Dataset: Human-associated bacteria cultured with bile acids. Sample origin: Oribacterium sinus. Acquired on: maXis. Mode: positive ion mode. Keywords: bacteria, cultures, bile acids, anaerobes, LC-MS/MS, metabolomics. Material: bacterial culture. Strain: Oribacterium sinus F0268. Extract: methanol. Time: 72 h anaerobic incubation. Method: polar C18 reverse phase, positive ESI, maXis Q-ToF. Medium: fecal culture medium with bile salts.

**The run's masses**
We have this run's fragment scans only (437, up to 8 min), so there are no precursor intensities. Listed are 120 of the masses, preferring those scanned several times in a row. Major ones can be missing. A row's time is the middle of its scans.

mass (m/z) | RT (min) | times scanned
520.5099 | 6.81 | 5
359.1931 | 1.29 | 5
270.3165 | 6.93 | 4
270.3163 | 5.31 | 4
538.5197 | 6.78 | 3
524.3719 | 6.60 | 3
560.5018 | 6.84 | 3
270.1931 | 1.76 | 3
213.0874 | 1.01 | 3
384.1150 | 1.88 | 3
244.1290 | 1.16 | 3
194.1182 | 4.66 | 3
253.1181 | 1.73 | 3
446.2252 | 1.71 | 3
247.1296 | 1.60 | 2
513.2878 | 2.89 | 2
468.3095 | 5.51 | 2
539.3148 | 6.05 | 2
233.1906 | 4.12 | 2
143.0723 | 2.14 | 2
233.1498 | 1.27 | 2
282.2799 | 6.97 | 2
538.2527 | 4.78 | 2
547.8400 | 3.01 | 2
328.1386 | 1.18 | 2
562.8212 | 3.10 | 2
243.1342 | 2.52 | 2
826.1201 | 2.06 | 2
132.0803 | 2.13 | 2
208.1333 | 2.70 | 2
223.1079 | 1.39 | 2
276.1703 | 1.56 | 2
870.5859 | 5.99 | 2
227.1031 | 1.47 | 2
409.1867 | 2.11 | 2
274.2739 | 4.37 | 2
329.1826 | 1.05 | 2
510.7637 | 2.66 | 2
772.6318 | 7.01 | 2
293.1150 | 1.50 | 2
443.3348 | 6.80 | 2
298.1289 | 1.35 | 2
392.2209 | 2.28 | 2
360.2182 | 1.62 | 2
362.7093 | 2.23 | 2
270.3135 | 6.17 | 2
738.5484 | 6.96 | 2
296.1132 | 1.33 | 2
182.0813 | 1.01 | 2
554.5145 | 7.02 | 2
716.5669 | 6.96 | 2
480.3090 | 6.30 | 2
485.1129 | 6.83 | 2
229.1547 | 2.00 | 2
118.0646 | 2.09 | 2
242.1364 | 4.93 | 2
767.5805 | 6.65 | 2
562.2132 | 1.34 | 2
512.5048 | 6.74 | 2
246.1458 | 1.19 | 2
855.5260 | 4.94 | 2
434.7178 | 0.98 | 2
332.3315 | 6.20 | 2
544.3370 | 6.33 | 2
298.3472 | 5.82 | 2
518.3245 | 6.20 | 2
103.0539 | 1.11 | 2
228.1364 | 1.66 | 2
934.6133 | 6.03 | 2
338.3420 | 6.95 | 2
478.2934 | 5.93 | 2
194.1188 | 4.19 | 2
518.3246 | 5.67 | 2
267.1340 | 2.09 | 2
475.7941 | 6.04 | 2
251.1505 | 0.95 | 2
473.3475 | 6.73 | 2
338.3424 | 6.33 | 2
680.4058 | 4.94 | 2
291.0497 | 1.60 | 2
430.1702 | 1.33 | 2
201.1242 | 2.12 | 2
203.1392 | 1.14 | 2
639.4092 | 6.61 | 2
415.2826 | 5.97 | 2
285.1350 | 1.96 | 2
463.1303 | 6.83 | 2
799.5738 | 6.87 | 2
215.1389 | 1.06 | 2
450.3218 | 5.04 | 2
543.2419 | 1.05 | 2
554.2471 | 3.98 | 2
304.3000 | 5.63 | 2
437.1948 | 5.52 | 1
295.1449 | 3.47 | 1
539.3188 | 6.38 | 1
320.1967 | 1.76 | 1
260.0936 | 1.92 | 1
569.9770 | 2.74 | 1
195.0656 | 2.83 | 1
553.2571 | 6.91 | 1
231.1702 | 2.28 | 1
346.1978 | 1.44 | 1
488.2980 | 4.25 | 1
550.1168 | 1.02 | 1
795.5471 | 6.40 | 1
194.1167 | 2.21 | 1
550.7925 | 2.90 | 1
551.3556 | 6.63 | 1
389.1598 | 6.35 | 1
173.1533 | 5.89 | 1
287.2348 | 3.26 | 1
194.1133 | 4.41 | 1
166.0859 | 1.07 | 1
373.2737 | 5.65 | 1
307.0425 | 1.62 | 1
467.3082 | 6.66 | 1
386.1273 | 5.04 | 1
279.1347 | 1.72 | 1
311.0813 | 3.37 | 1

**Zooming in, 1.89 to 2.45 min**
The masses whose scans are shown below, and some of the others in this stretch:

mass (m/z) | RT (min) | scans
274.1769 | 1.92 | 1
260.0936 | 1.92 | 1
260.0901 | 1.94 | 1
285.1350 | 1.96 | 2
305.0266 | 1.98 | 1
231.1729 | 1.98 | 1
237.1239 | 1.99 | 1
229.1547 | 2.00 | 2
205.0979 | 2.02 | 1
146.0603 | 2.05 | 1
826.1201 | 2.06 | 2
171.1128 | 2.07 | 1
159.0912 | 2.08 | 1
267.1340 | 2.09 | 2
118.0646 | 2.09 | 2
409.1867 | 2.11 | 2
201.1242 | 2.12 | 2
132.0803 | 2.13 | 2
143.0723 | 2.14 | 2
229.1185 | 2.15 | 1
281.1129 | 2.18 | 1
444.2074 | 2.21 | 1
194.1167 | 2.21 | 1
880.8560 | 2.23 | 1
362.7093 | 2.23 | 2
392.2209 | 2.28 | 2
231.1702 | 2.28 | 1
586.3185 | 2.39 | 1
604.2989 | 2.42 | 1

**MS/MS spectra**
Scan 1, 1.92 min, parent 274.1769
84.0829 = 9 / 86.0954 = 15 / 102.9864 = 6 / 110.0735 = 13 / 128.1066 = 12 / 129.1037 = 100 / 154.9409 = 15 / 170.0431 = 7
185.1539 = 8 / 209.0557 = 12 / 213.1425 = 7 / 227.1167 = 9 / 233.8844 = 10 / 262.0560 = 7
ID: Best ion formula, uncertain: C12H24N3O4+. A better scan would help confirm this.

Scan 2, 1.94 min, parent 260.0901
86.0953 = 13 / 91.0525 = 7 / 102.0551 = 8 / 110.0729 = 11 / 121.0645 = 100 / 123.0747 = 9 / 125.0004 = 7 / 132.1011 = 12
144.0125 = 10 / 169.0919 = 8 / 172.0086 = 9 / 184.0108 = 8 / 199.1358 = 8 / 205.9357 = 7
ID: Best ion formula, uncertain: C12H15NNaO4+. A better scan would help confirm this.
Peaks: 86.0953 = C5H12N+; 102.0551 = C4H8NO2+; 121.0645 = C8H9O+

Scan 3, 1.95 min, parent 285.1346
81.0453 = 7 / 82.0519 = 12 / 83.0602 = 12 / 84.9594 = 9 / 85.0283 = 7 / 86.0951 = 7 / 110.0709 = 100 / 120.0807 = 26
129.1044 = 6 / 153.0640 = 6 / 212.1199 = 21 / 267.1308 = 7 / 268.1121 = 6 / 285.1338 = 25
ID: C15H17N4O2+; most likely C15H16N4O2 as [M+H]+. No structure assigned.
Peaks: 81.0453 = C4H5N2+; 83.0602 = C4H7N2+; 85.0283 = C4H5O2+; 110.0709 = C5H8N3+; 120.0807 = C8H10N+; 285.1338 = precursor
Possible structures for C15H16N4O2 [M+H]+ (probability): CYCLO(-HIS-PHE), O=C1NC(Cc2cnc[nH]2)C(=O)NC1Cc1ccccc1 39%; none of these 61%

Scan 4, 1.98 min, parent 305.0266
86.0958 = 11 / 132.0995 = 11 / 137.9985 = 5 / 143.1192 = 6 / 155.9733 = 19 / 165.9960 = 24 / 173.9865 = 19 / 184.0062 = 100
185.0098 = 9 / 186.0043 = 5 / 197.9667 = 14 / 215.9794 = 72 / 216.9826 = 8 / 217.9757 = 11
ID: C10H13N2O5S2+; most likely C10H12N2O5S2 as [M+H]+. No structure assigned.

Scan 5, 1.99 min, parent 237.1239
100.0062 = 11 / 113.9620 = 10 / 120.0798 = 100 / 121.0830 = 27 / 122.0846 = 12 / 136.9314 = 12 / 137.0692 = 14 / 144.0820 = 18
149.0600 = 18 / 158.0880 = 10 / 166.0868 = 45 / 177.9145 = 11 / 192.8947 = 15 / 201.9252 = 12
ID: Best ion formula, uncertain: C12H17N2O3+.
Peaks: 120.0798 = C8H10N+; 149.0600 = C9H9O2+; 166.0868 = C9H12NO2+
Possible structures for C12H16N2O3 [M+H]+ (probability): Ala-phe, CC(N)C(=O)NC(Cc1ccccc1)C(=O)O 17%; beta-Ala-Phe, NCCC(=O)NC(Cc1ccccc1)C(=O)O 9%; none of these 74%

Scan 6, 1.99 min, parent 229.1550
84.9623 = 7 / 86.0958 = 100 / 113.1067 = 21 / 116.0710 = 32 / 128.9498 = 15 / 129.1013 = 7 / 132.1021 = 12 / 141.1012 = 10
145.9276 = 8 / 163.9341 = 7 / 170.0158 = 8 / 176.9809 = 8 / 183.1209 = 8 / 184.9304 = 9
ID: C11H21N2O3+; most likely C11H20N2O3 as [M+H]+. No structure assigned. Class: Carboxylic acids and derivatives.
Peaks: 86.0958 = C5H12N+; 113.1067 = C6H13N2+; 116.0710 = C5H10NO2+; 129.1013 = C6H13N2O+; 132.1021 = C6H14NO2+; 141.1012 = C7H13N2O+
Possible structures for C11H20N2O3 [M+H]+ (probability): Leucylproline, CC(C)CC(N)C(=O)N1CCCC1C(=O)O 20%; none of these 80%

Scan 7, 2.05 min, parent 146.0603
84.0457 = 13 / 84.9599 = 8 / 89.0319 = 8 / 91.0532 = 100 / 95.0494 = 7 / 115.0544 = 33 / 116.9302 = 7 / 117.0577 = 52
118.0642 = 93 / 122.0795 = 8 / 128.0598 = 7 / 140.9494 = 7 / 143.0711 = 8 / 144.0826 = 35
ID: Ion formula C9H8NO+; adduct and structure open. A better scan would help confirm this.
Peaks: 91.0532 = C7H7+; 117.0577 = C8H7N+•; 118.0642 = C8H8N+

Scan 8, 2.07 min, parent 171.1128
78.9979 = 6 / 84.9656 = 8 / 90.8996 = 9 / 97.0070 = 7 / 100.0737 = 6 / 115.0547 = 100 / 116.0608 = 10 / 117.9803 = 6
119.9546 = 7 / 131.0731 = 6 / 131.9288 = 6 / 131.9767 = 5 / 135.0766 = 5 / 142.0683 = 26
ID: Best ion formula, uncertain: C8H15N2O2+. Much of the strong signal is not assigned to this ion.

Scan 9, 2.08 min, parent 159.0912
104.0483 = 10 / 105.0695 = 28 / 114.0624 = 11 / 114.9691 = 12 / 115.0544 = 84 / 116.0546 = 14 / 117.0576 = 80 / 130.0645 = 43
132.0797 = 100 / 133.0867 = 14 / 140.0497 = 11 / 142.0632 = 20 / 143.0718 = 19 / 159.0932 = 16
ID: C10H11N2+; most likely C10H10N2 as [M+H]+. No structure assigned. A better scan would help confirm this.
Peaks: 104.0483 = C7H6N+; 105.0695 = C8H9+; 115.0544 = C9H7+; 117.0576 = C8H7N+•; 130.0645 = C9H8N+; 132.0797 = C9H10N+; 143.0718 = C10H9N+•; 159.0932 = precursor
Possible structures for C10H10N2 [M+H]+ (probability): 1,2,3,4-tetrahydropyrrolo[2,3-b]indole, c1ccc2c3c([nH]c2c1)NCC3 35%; 3-(aziridin-2-yl)-1H-indole, c1ccc2c(C3CN3)c[nH]c2c1 13%; 2-(1H-indol-3-yl)ethanimine, N=CCc1c[nH]c2ccccc12 7%; none of these 45%

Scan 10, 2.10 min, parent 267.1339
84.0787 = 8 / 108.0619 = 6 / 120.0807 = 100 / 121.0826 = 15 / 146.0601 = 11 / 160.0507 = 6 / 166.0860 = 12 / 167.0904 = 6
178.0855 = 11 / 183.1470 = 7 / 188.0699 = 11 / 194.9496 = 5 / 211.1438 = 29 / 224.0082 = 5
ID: Best ion formula, uncertain: C13H19N2O4+. Class: Carboxylic acids and derivatives.
Peaks: 120.0807 = C8H10N+; 146.0601 = C9H8NO+; 166.0860 = C9H12NO2+; 178.0855 = C10H12NO2+; 188.0699 = C11H10NO2+; 211.1438 = C11H19N2O2+

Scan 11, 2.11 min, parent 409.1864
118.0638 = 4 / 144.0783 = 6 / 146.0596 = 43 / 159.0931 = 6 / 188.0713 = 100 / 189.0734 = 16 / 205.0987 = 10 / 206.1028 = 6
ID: Ion formula C22H25N4O4+; adduct and structure open. A better scan would help confirm this.

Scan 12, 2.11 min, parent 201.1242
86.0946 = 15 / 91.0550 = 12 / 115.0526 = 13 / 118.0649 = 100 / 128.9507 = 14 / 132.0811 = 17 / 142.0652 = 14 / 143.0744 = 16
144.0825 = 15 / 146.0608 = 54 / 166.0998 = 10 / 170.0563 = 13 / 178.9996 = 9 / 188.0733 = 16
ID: Best ion formula, uncertain: C9H17N2O3+. A better scan would help confirm this. Much of the strong signal is not assigned to this ion.

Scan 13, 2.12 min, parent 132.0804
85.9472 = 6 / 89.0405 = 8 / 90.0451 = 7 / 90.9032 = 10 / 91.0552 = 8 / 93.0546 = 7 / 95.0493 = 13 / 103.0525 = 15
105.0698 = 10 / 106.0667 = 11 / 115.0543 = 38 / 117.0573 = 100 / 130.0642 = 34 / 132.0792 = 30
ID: Ion formula C9H10N+; adduct and structure open. A better scan would help confirm this.
Peaks: 105.0698 = C8H9+; 115.0543 = C9H7+; 117.0573 = C8H7N+•; 132.0792 = precursor

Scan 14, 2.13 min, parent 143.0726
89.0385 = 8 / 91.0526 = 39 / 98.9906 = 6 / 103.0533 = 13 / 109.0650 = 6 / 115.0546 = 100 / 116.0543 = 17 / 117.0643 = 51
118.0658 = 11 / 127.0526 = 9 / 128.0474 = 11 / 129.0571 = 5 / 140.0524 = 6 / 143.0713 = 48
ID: By mass alone: 89.0385 C7H5+.

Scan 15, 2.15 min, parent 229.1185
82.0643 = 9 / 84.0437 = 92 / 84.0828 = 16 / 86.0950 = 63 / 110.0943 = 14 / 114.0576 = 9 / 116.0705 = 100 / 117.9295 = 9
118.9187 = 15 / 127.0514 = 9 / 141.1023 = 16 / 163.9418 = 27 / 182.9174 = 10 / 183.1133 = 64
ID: C10H17N2O4+; most likely C10H16N2O4 as [M+H]+. No structure assigned.
Peaks: 82.0643 = C5H8N+; 84.0437 = C4H6NO+; 116.0705 = C5H10NO2+; 141.1023 = C7H13N2O+; 183.1133 = C9H15N2O2+

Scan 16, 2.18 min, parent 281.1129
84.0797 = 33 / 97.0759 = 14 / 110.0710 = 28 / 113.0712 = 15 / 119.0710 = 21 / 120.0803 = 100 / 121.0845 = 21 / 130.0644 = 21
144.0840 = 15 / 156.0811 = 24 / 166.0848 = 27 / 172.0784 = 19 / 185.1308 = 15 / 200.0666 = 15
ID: Ion formula C13H17N2O5+; adduct and structure open. A better scan would help confirm this.

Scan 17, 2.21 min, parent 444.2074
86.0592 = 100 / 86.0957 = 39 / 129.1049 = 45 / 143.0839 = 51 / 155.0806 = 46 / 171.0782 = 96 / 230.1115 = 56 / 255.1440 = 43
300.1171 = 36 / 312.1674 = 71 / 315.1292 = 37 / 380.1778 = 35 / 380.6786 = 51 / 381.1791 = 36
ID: Unassigned.

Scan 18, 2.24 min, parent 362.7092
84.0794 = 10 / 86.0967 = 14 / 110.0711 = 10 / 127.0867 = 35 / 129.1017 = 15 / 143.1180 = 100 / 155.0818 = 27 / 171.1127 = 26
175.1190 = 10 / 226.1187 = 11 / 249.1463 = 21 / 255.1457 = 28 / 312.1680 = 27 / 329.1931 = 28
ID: By mass alone: 143.1180 C7H15N2O+, 129.1017 C6H13N2O+, 127.0867 C6H11N2O+, 110.0711 C5H8N3+, 86.0967 C5H12N+.

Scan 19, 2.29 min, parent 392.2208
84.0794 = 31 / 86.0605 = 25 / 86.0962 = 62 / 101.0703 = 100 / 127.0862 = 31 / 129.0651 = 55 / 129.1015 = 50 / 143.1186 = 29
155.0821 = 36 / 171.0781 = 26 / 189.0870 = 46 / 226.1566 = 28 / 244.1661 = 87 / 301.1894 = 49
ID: By mass alone: 129.1015 C6H13N2O+, 129.0651 C5H9N2O2+, 127.0862 C6H11N2O+, 101.0703 C4H9N2O+, 86.0962 C5H12N+. Possible markers: 86.0962 (leucine or isoleucine immonium).

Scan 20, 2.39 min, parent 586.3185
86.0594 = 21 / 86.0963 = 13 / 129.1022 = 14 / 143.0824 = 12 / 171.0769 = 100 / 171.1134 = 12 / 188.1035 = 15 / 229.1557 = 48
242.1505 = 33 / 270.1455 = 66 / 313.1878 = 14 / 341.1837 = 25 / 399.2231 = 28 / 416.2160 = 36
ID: C25H44N7O9+; most likely C25H43N7O9 as [M+H]+. No structure assigned.
Peaks: 86.0594 = C4H8NO+; 86.0963 = C5H12N+; 129.1022 = C6H13N2O+; 171.0769 = C7H11N2O3+; 171.1134 = C8H15N2O2+; 188.1035 = C7H14N3O3+; 270.1455 = C13H16N7+; 313.1878 = C16H27NO5+•; 399.2231 = C18H31N4O6+; 416.2160 = C22H30N3O5+

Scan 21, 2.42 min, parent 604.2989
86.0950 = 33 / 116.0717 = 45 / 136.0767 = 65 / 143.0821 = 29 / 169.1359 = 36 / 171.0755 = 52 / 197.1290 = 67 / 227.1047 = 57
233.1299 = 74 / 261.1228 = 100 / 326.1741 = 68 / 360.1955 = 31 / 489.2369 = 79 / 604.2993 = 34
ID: Best ion formula, uncertain: C29H42N5O9+. A better scan would help confirm this.
Peaks: 143.0821 = C6H11N2O2+; 171.0755 = C7H11N2O3+; 197.1290 = C10H17N2O2+; 227.1047 = C13H13N3O+•; 261.1228 = C14H17N2O3+; 326.1741 = C20H24NO3+; 360.1955 = C24H26NO2+; 489.2369 = C27H31N5O4+•; 604.2993 = precursor
Possible structures for C29H41N5O9 [M+H]+ (probability): beta-casochemotide-1, CC(C)C(NC(=O)C1CCCN1C(=O)C(N)Cc1ccc(O)cc1)C(=O)NC(CCC(=O)O)C(=O)N1CCCC1C(=O)O 19%; none of these 81%

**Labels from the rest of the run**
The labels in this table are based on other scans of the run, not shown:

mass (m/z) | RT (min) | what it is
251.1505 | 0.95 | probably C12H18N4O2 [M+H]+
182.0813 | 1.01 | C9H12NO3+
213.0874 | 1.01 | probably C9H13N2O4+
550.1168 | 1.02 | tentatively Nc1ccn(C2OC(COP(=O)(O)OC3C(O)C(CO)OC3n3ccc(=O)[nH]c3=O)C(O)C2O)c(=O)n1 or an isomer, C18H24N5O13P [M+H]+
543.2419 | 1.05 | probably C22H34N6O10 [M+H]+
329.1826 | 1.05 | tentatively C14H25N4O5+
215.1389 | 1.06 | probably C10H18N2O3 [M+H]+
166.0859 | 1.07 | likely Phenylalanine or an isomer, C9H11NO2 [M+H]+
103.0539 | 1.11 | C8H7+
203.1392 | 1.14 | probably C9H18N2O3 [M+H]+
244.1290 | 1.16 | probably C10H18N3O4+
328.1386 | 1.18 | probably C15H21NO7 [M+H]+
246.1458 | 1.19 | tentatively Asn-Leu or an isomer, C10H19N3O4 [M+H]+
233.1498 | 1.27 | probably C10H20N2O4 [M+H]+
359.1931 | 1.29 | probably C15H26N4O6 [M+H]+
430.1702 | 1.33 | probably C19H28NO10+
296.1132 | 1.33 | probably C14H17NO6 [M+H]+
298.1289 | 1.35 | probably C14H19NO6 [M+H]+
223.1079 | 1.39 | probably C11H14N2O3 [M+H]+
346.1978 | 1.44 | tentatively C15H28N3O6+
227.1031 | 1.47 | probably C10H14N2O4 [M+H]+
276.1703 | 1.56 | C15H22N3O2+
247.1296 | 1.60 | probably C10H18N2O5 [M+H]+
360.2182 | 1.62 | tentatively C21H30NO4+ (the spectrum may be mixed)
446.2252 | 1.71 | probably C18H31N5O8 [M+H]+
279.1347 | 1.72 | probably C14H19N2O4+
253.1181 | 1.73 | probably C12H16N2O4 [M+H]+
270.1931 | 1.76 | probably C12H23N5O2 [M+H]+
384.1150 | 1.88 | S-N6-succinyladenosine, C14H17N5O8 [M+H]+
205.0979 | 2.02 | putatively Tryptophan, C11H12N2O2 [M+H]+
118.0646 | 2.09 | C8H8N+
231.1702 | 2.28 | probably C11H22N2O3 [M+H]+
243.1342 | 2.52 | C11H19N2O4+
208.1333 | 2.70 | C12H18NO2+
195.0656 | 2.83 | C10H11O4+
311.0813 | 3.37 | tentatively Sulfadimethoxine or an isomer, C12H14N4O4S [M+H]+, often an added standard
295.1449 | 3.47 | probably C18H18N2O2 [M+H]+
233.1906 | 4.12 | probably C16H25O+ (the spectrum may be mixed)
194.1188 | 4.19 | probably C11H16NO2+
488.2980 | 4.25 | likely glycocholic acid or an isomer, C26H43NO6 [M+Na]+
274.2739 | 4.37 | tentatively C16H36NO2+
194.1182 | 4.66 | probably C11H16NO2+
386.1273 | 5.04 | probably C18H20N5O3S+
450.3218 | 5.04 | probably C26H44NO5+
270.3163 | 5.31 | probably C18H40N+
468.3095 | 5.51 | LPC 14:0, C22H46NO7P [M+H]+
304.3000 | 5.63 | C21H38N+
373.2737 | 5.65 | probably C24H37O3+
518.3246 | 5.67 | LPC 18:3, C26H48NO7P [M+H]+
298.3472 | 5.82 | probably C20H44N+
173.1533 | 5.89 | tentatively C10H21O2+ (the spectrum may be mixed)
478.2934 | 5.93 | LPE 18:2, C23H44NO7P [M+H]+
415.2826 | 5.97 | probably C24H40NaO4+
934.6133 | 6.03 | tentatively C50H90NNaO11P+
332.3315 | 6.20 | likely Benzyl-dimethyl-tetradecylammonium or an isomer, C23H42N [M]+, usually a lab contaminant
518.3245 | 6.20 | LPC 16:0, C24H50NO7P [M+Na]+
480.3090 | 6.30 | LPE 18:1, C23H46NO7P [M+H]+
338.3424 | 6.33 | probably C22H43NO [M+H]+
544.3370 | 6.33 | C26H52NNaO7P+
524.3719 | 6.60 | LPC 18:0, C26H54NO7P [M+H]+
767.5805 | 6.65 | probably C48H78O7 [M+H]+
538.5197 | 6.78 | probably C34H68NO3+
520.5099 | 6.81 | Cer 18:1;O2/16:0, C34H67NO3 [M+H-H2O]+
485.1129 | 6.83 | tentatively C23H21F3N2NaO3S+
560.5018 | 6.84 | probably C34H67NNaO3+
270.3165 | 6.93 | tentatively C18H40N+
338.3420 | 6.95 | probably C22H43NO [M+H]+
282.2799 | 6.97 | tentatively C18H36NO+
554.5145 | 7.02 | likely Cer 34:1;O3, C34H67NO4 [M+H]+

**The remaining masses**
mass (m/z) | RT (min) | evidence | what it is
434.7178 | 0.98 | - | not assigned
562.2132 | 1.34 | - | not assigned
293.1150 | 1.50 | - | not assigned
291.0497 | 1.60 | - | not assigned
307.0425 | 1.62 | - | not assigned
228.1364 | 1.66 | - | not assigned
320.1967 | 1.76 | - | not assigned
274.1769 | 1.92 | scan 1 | tentatively C12H24N3O4+
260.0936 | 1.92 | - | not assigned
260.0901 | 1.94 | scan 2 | tentatively C12H15NNaO4+
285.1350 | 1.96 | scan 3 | probably C15H16N4O2 [M+H]+
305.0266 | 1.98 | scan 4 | probably C10H12N2O5S2 [M+H]+
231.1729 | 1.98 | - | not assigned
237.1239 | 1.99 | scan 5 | tentatively C12H17N2O3+
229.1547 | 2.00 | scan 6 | probably C11H20N2O3 [M+H]+
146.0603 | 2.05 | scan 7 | probably C9H8NO+
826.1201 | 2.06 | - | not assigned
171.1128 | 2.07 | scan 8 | tentatively C8H15N2O2+ (the spectrum may be mixed)
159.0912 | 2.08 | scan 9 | probably C10H10N2 [M+H]+
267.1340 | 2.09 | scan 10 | tentatively C13H19N2O4+
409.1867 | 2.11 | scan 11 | probably C22H25N4O4+
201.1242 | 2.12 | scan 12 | tentatively C9H17N2O3+ (the spectrum may be mixed)
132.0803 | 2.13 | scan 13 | probably C9H10N+
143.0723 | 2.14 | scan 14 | not assigned
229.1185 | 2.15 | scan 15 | probably C10H16N2O4 [M+H]+
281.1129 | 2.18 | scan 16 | probably C13H17N2O5+
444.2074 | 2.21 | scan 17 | not assigned
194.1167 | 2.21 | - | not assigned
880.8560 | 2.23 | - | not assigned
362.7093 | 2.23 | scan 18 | not assigned
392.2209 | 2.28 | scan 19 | not assigned
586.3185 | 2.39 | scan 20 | probably C25H43N7O9 [M+H]+
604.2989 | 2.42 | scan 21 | tentatively C29H42N5O9+
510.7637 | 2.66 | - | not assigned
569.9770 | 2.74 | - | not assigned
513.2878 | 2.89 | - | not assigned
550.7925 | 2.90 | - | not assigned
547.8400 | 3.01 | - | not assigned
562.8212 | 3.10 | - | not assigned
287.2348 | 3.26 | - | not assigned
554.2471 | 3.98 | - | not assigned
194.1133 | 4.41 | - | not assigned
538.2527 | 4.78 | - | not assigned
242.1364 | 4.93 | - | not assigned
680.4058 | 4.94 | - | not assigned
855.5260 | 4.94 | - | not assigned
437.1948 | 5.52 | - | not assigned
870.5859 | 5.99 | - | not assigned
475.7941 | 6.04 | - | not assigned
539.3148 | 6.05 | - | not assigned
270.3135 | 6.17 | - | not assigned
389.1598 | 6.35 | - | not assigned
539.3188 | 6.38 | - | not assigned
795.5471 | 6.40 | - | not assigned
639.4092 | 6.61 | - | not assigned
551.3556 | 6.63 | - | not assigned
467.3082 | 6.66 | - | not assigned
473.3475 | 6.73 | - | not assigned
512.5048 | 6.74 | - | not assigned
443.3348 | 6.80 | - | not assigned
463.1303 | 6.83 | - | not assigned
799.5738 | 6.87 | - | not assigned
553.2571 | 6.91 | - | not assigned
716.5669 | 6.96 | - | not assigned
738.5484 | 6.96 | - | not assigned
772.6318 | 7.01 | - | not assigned